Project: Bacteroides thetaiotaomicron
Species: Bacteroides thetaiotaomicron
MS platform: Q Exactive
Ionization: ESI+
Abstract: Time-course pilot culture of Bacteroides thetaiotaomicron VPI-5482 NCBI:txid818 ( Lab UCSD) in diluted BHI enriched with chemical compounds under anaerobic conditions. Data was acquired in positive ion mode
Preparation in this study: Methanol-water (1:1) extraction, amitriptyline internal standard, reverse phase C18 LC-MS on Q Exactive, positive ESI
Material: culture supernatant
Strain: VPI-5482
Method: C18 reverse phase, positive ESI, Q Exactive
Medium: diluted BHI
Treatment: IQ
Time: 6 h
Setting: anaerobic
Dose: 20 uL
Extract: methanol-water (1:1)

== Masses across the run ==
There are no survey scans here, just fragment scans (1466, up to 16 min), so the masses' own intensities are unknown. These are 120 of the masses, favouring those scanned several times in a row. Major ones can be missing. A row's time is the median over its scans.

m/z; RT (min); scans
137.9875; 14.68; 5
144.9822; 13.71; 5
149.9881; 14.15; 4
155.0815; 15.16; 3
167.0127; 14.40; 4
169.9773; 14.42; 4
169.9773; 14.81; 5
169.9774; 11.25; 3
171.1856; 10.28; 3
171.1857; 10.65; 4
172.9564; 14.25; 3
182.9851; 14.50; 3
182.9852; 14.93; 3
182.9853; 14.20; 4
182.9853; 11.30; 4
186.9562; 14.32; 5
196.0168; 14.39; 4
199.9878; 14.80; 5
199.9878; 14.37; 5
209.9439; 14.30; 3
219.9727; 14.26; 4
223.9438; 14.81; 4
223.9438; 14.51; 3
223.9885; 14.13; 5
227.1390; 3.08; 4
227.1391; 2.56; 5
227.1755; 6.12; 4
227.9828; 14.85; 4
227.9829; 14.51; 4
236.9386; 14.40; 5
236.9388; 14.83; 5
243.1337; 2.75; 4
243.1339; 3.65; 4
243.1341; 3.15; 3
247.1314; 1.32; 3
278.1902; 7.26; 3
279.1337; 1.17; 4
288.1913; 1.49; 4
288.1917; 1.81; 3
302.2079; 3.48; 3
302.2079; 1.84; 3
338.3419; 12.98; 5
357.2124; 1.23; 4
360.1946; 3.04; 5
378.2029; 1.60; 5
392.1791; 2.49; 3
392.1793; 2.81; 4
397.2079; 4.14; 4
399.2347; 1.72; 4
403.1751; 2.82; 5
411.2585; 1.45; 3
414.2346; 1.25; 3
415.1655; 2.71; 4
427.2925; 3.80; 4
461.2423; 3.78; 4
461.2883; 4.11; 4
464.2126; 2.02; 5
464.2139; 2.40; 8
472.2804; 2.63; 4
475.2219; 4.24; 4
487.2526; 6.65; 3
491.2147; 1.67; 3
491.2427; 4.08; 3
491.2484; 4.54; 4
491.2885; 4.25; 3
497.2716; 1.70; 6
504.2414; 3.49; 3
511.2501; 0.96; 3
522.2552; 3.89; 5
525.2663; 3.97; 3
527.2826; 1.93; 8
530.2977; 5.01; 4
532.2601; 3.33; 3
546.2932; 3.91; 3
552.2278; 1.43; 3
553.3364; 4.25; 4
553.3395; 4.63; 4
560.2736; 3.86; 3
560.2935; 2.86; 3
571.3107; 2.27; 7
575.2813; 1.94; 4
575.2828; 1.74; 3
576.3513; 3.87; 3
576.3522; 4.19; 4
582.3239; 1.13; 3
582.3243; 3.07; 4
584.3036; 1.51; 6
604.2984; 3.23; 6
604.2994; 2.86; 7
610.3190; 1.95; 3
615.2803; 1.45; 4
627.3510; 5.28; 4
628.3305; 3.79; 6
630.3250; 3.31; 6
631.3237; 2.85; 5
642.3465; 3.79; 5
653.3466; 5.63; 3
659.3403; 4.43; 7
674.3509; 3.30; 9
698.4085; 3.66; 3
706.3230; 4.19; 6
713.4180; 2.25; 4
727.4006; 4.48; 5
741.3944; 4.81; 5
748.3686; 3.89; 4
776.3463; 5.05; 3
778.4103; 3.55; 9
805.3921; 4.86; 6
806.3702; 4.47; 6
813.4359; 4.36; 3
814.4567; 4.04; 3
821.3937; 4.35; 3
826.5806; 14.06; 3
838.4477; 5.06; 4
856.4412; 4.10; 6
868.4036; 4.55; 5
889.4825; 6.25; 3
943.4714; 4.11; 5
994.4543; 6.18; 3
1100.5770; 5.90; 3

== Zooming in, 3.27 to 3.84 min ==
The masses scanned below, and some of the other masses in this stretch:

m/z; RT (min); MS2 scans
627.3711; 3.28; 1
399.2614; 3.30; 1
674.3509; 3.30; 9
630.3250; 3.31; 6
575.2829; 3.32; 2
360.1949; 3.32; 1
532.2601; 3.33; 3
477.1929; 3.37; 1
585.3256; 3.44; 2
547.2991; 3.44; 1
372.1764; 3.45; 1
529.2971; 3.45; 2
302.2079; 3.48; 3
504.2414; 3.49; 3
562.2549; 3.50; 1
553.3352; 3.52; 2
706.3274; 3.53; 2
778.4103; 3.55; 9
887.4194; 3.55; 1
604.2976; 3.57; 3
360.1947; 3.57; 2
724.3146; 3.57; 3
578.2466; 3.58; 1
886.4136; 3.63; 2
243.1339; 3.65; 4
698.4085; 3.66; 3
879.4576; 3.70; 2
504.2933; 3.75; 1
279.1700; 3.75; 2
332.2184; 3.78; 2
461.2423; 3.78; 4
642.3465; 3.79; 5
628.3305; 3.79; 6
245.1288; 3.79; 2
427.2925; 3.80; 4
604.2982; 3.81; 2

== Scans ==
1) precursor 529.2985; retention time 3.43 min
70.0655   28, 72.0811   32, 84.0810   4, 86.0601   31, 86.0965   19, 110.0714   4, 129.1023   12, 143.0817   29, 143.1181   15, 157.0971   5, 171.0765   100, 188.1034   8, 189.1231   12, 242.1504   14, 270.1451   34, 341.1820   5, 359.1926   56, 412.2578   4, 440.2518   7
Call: Likely formula C23H40N6O8 ([M+H]+, ion C23H41N6O8+).
Fragment ions: 440.2518 C20H34N5O6+; 359.1926 C15H27N4O6+; 341.1820 C15H25N4O5+; 270.1451 C12H20N3O4+; 242.1504 C11H20N3O3+; 189.1231 C8H17N2O3+; 188.1034 C7H14N3O3+; 171.0765 C7H11N2O3+; 157.0971 C7H13N2O2+; 143.1181 C7H15N2O+; 143.0817 C6H11N2O2+; 129.1023 C6H13N2O+; 110.0714 C5H8N3+; 86.0965 C5H12N+; 86.0601 C4H8NO+; 84.0810 C5H10N+; 72.0811 C4H10N+; 70.0655 C4H8N+

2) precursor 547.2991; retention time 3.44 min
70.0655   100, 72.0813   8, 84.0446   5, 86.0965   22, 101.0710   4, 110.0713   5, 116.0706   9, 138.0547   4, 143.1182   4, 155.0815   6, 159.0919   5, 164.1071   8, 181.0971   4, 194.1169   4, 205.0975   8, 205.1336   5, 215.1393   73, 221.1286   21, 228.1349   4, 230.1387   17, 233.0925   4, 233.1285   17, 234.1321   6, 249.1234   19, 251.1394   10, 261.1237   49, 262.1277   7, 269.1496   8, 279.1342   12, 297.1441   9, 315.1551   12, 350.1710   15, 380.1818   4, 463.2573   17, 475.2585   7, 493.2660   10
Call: Fragments with one fitting formula: 164.1071 C10H14NO+, 155.0815 C7H11N2O2+, 116.0706 C5H10NO2+, 86.0965 C5H12N+, 72.0813 C4H10N+, 70.0655 C4H8N+. Commonly read as 86.0965 (leucine or isoleucine immonium), 70.0655 (proline immonium), though other structures fit. Ranked ion formulas (unconfirmed): C27H44N2NaO8+, score 0.20.

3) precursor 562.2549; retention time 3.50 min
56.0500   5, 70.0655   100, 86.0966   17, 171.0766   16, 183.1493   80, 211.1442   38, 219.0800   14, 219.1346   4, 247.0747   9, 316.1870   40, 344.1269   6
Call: Likely formula C23H39N5O9S ([M+H]+, ion C23H40N5O9S+).
Ranked candidates for C23H39N5O9S [M+H]+: CSCCC(NC(=O)C(N)CC(=O)O)C(=O)N1CCCC1C(=O)NC(CC(C)C)C(=O)NC(CO)C(=O)O (in silico): 0.11; none of these: 0.89
Fragment ions: 344.1269 C14H22N3O5S+; 316.1870 C14H26N3O5+; 211.1442 C11H19N2O2+; 183.1493 C10H19N2O+; 171.0766 C7H11N2O3+; 86.0966 C5H12N+; 70.0655 C4H8N+; 56.0500 C3H6N+

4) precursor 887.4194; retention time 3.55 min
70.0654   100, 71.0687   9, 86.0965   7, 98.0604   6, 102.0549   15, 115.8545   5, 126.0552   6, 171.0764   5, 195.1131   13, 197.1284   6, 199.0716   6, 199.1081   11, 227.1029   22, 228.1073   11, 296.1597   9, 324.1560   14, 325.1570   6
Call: Best ion formula, uncertain: C46H59N6O12+.
Fragment ions: 324.1560 C15H22N3O5+; 227.1029 C10H15N2O4+; 199.1081 C9H15N2O3+; 199.0716 C8H11N2O4+; 197.1284 C10H17N2O2+; 195.1131 C10H15N2O2+; 171.0764 C7H11N2O3+; 126.0552 C6H8NO2+; 102.0549 C4H8NO2+; 98.0604 C5H8NO+; 86.0965 C5H12N+; 70.0654 C4H8N+

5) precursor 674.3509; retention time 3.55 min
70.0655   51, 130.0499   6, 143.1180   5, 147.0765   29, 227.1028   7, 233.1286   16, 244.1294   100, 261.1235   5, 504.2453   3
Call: Tentatively CC(N)C(=O)NC(C(=O)N1CCCC1C(=O)NC(Cc1ccc(O)cc1)C(=O)N1CCCC1C(=O)NC(CCC(N)=O)C(=O)O)C(C)C or a related isomer (C32H47N7O9, [M+H]+).
Fragment ions: 261.1235 C14H17N2O3+; 244.1294 C10H18N3O4+; 233.1286 C13H17N2O2+; 227.1028 C10H15N2O4+; 147.0765 C5H11N2O3+; 143.1180 C7H15N2O+; 130.0499 C5H8NO3+; 70.0655 C4H8N+

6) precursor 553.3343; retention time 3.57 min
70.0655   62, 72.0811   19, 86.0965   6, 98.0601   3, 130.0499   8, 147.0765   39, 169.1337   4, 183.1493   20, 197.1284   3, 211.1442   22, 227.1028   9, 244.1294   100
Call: Tentatively CC(C)CC(N)C(=O)N1CCCC1C(=O)NC(C(=O)N1CCCC1C(=O)NC(CCC(N)=O)C(=O)O)C(C)C or a related isomer (C26H44N6O7, [M+H]+).
Fragment ions: 244.1294 C10H18N3O4+; 227.1028 C10H15N2O4+; 211.1442 C11H19N2O2+; 183.1493 C10H19N2O+; 147.0765 C5H11N2O3+; 130.0499 C5H8NO3+; 86.0965 C5H12N+; 72.0811 C4H10N+; 70.0655 C4H8N+

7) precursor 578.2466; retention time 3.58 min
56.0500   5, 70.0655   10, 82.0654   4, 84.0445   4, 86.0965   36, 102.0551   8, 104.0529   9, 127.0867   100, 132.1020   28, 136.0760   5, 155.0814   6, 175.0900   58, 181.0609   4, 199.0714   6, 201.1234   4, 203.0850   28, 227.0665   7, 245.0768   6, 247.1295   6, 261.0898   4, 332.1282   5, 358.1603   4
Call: Likely formula C23H39N5O10S ([M+H]+, ion C23H40N5O10S+). This scan alone may not settle the call.
Fragment ions: 332.1282 C13H22N3O5S+; 247.1295 C10H19N2O5+; 245.0768 C9H13N2O6+; 227.0665 C9H11N2O5+; 201.1234 C9H17N2O3+; 199.0714 C8H11N2O4+; 181.0609 C8H9N2O3+; 175.0900 C7H15N2OS+; 155.0814 C7H11N2O2+; 136.0760 C8H10NO+; 132.1020 C6H14NO2+; 127.0867 C6H11N2O+; 104.0529 C4H10NS+; 102.0551 C4H8NO2+; 86.0965 C5H12N+; 84.0445 C4H6NO+; 82.0654 C5H8N+; 70.0655 C4H8N+; 56.0500 C3H6N+

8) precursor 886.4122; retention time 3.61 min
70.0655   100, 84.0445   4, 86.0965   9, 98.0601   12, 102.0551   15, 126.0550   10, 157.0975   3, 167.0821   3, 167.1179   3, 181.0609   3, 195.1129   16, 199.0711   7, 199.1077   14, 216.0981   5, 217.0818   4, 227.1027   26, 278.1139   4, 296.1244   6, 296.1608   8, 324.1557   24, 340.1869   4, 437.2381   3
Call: Fragments with one fitting formula: 126.0550 C6H8NO2+, 102.0551 C4H8NO2+, 98.0601 C5H8NO+, 86.0965 C5H12N+, 70.0655 C4H8N+. Commonly read as 70.0655 (proline immonium), though other structures fit.

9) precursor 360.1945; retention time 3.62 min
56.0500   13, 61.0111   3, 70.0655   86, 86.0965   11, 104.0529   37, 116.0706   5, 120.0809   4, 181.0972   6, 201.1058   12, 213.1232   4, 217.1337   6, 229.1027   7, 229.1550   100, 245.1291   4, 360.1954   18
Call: Likely formula C16H29N3O4S ([M+H]+, ion C16H30N3O4S+).
Ranked candidates for C16H29N3O4S [M+H]+: Met-Pro-Leu, CSCCC(N)C(=O)N1CCCC1C(=O)NC(CC(C)C)C(=O)O: 0.20; Met-Pro-Ile, CCC(C)C(NC(=O)C1CCCN1C(=O)C(N)CCSC)C(=O)O: 0.17; none of these: 0.63
Fragment ions: 360.1954 C16H30N3O4S+ (precursor); 245.1291 C14H17N2O2+; 229.1550 C11H21N2O3+; 217.1337 C13H17N2O+; 201.1058 C9H17N2OS+; 181.0972 C9H13N2O2+; 116.0706 C5H10NO2+; 104.0529 C4H10NS+; 86.0965 C5H12N+; 70.0655 C4H8N+; 56.0500 C3H6N+

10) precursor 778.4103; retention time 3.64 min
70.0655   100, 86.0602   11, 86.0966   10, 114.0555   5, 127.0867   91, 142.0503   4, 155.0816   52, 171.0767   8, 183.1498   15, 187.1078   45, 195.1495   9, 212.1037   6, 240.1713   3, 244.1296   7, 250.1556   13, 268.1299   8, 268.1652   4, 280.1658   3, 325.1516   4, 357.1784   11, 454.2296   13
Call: Likely formula C35H55N9O11 ([M+H]+, ion C35H56N9O11+).
Ranked candidates for C35H55N9O11 [M+H]+: CC(C)CC(NC(=O)C1CCCN1C(=O)CN)C(=O)NCC(=O)N1CCCC1C(=O)N1CC(O)CC1C(=O)NCC(=O)N1CCCC1C(=O)NC(C)C(=O)O (in silico): 0.11; none of these: 0.89
Fragment ions: 250.1556 C13H20N3O2+; 244.1296 C10H18N3O4+; 212.1037 C9H14N3O3+; 195.1495 C11H19N2O+; 187.1078 C8H15N2O3+; 183.1498 C10H19N2O+; 171.0767 C7H11N2O3+; 155.0816 C7H11N2O2+; 127.0867 C6H11N2O+; 114.0555 C5H8NO2+; 86.0966 C5H12N+; 86.0602 C4H8NO+; 70.0655 C4H8N+

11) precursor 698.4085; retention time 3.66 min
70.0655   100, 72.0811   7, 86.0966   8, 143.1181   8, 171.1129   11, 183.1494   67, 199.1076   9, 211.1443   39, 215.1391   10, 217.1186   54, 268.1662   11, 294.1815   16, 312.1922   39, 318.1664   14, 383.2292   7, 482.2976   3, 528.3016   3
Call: Likely formula C32H55N7O10 ([M+H]+, ion C32H56N7O10+).
Fragment ions: 294.1815 C15H24N3O3+; 268.1662 C13H22N3O3+; 217.1186 C9H17N2O4+; 215.1391 C10H19N2O3+; 211.1443 C11H19N2O2+; 199.1076 C9H15N2O3+; 183.1494 C10H19N2O+; 171.1129 C8H15N2O2+; 143.1181 C7H15N2O+; 86.0966 C5H12N+; 72.0811 C4H10N+; 70.0655 C4H8N+

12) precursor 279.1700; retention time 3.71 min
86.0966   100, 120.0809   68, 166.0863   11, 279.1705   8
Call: Tentatively H-Leu-Phe-OH, CC(C)CC(N)C(=O)NC(Cc1ccccc1)C(=O)O or a related isomer (C15H22N2O3, [M+H]+).
Fragment ions: 279.1705 C15H23N2O3+ (precursor); 166.0863 C9H12NO2+; 120.0809 C8H10N+; 86.0966 C5H12N+

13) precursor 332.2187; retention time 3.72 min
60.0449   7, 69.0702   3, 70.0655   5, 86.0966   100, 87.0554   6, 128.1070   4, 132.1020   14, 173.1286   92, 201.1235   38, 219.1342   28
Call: Likely formula C15H29N3O5 ([M+H]+, ion C15H30N3O5+).
Ranked candidates for C15H29N3O5 [M+H]+: Ile-Ser-Ile, CCC(C)C(N)C(=O)NC(CO)C(=O)NC(C(=O)O)C(C)CC: 0.11; Leu-Ser-Leu, CC(C)CC(N)C(=O)NC(CO)C(=O)NC(CC(C)C)C(=O)O: 0.06; Ile-Ser-Leu, CCC(C)C(N)C(=O)NC(CO)C(=O)NC(CC(C)C)C(=O)O: 0.04; Leu-Ser-Ile, CCC(C)C(NC(=O)C(CO)NC(=O)C(N)CC(C)C)C(=O)O: 0.04; none of these: 0.75
Fragment ions: 219.1342 C9H19N2O4+; 201.1235 C9H17N2O3+; 173.1286 C8H17N2O2+; 132.1020 C6H14NO2+; 87.0554 C3H7N2O+; 86.0966 C5H12N+; 70.0655 C4H8N+; 60.0449 C2H6NO+

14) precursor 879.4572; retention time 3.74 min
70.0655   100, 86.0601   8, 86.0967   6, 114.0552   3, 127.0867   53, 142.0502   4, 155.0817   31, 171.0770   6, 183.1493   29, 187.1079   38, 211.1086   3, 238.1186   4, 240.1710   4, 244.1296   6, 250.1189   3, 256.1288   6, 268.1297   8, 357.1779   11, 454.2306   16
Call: Best ion formula, uncertain: C39H63N10O13+.
Fragment ions: 256.1288 C11H18N3O4+; 244.1296 C10H18N3O4+; 240.1710 C12H22N3O2+; 238.1186 C11H16N3O3+; 187.1079 C8H15N2O3+; 183.1493 C10H19N2O+; 171.0770 C7H11N2O3+; 155.0817 C7H11N2O2+; 142.0502 C6H8NO3+; 127.0867 C6H11N2O+; 86.0967 C5H12N+; 86.0601 C4H8NO+; 70.0655 C4H8N+

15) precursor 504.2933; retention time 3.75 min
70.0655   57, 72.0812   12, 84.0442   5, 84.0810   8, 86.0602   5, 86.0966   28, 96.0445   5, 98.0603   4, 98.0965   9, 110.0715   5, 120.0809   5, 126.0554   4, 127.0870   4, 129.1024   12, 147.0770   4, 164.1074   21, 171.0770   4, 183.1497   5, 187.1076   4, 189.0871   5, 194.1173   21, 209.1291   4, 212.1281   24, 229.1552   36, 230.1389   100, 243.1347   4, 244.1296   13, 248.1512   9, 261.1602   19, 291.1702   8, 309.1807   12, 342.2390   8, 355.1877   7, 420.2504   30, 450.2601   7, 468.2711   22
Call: Losses from the precursor: 2 H2O to 468.2711. Fragments with one fitting formula: 164.1074 C10H14NO+, 129.1024 C6H13N2O+, 120.0809 C8H10N+, 110.0715 C5H8N3+, 98.0965 C6H12N+, 86.0966 C5H12N+, 84.0810 C5H10N+, 72.0812 C4H10N+, 70.0655 C4H8N+. Commonly read as 86.0966 (leucine or isoleucine immonium), 70.0655 (proline immonium), though other structures fit.

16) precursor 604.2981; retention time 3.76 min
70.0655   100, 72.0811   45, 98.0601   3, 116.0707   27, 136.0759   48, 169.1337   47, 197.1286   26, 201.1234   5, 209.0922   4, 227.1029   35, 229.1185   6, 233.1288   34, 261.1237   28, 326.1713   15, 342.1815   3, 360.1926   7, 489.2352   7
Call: [M+H]+ of C29H41N5O9; probably beta-casochemotide-1, CC(C)C(NC(=O)C1CCCN1C(=O)C(N)Cc1ccc(O)cc1)C(=O)NC(CCC(=O)O)C(=O)N1CCCC1C(=O)O or a near isomer.
Fragment ions: 489.2352 C24H33N4O7+; 360.1926 C19H26N3O4+; 326.1713 C15H24N3O5+; 261.1237 C14H17N2O3+; 233.1288 C13H17N2O2+; 229.1185 C10H17N2O4+; 227.1029 C10H15N2O4+; 201.1234 C9H17N2O3+; 197.1286 C10H17N2O2+; 169.1337 C9H17N2O+; 136.0759 C8H10NO+; 116.0707 C5H10NO2+; 72.0811 C4H10N+; 70.0655 C4H8N+

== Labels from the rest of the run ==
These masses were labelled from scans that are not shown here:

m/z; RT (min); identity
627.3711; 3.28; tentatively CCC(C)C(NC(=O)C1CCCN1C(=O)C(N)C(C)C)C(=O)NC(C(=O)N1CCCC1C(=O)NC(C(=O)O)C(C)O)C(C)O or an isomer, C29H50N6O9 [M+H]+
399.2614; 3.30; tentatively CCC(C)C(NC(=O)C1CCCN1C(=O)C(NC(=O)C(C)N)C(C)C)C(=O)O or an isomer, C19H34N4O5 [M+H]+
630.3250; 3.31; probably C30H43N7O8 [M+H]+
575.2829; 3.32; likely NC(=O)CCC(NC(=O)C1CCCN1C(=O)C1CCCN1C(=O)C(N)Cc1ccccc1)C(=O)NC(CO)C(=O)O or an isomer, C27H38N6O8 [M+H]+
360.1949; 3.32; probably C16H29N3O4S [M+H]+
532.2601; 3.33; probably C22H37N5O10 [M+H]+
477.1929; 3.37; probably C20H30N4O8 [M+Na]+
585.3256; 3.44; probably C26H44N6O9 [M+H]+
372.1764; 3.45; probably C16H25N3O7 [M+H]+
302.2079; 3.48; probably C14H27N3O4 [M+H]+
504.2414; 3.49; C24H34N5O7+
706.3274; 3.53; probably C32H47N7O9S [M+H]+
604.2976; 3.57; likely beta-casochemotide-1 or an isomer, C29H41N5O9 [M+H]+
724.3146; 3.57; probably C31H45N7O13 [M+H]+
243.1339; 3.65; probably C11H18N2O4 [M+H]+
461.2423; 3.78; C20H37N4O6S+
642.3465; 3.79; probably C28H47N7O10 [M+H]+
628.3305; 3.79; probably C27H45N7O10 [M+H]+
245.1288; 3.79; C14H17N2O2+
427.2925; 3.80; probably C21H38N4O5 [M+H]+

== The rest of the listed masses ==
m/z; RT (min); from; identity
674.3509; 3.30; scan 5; tentatively CC(N)C(=O)NC(C(=O)N1CCCC1C(=O)NC(Cc1ccc(O)cc1)C(=O)N1CCCC1C(=O)NC(CCC(N)=O)C(=O)O)C(C)C or an isomer, C32H47N7O9 [M+H]+
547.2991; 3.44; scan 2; unassigned
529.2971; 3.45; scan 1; probably C23H40N6O8 [M+H]+
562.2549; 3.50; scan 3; probably C23H39N5O9S [M+H]+
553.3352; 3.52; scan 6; tentatively CC(C)CC(N)C(=O)N1CCCC1C(=O)NC(C(=O)N1CCCC1C(=O)NC(CCC(N)=O)C(=O)O)C(C)C or an isomer, C26H44N6O7 [M+H]+
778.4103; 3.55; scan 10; probably C35H55N9O11 [M+H]+
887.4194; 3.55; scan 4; tentatively C46H59N6O12+
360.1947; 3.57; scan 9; probably C16H29N3O4S [M+H]+
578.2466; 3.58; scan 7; probably C23H39N5O10S [M+H]+
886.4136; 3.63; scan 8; unassigned
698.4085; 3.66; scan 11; probably C32H55N7O10 [M+H]+
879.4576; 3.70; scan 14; tentatively C39H63N10O13+
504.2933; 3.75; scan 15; unassigned
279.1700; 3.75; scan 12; tentatively H-Leu-Phe-OH or an isomer, C15H22N2O3 [M+H]+
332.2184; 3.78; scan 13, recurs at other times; probably C15H29N3O5 [M+H]+ (perhaps background, or a peak's tail)
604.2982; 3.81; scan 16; likely beta-casochemotide-1 or an isomer, C29H41N5O9 [M+H]+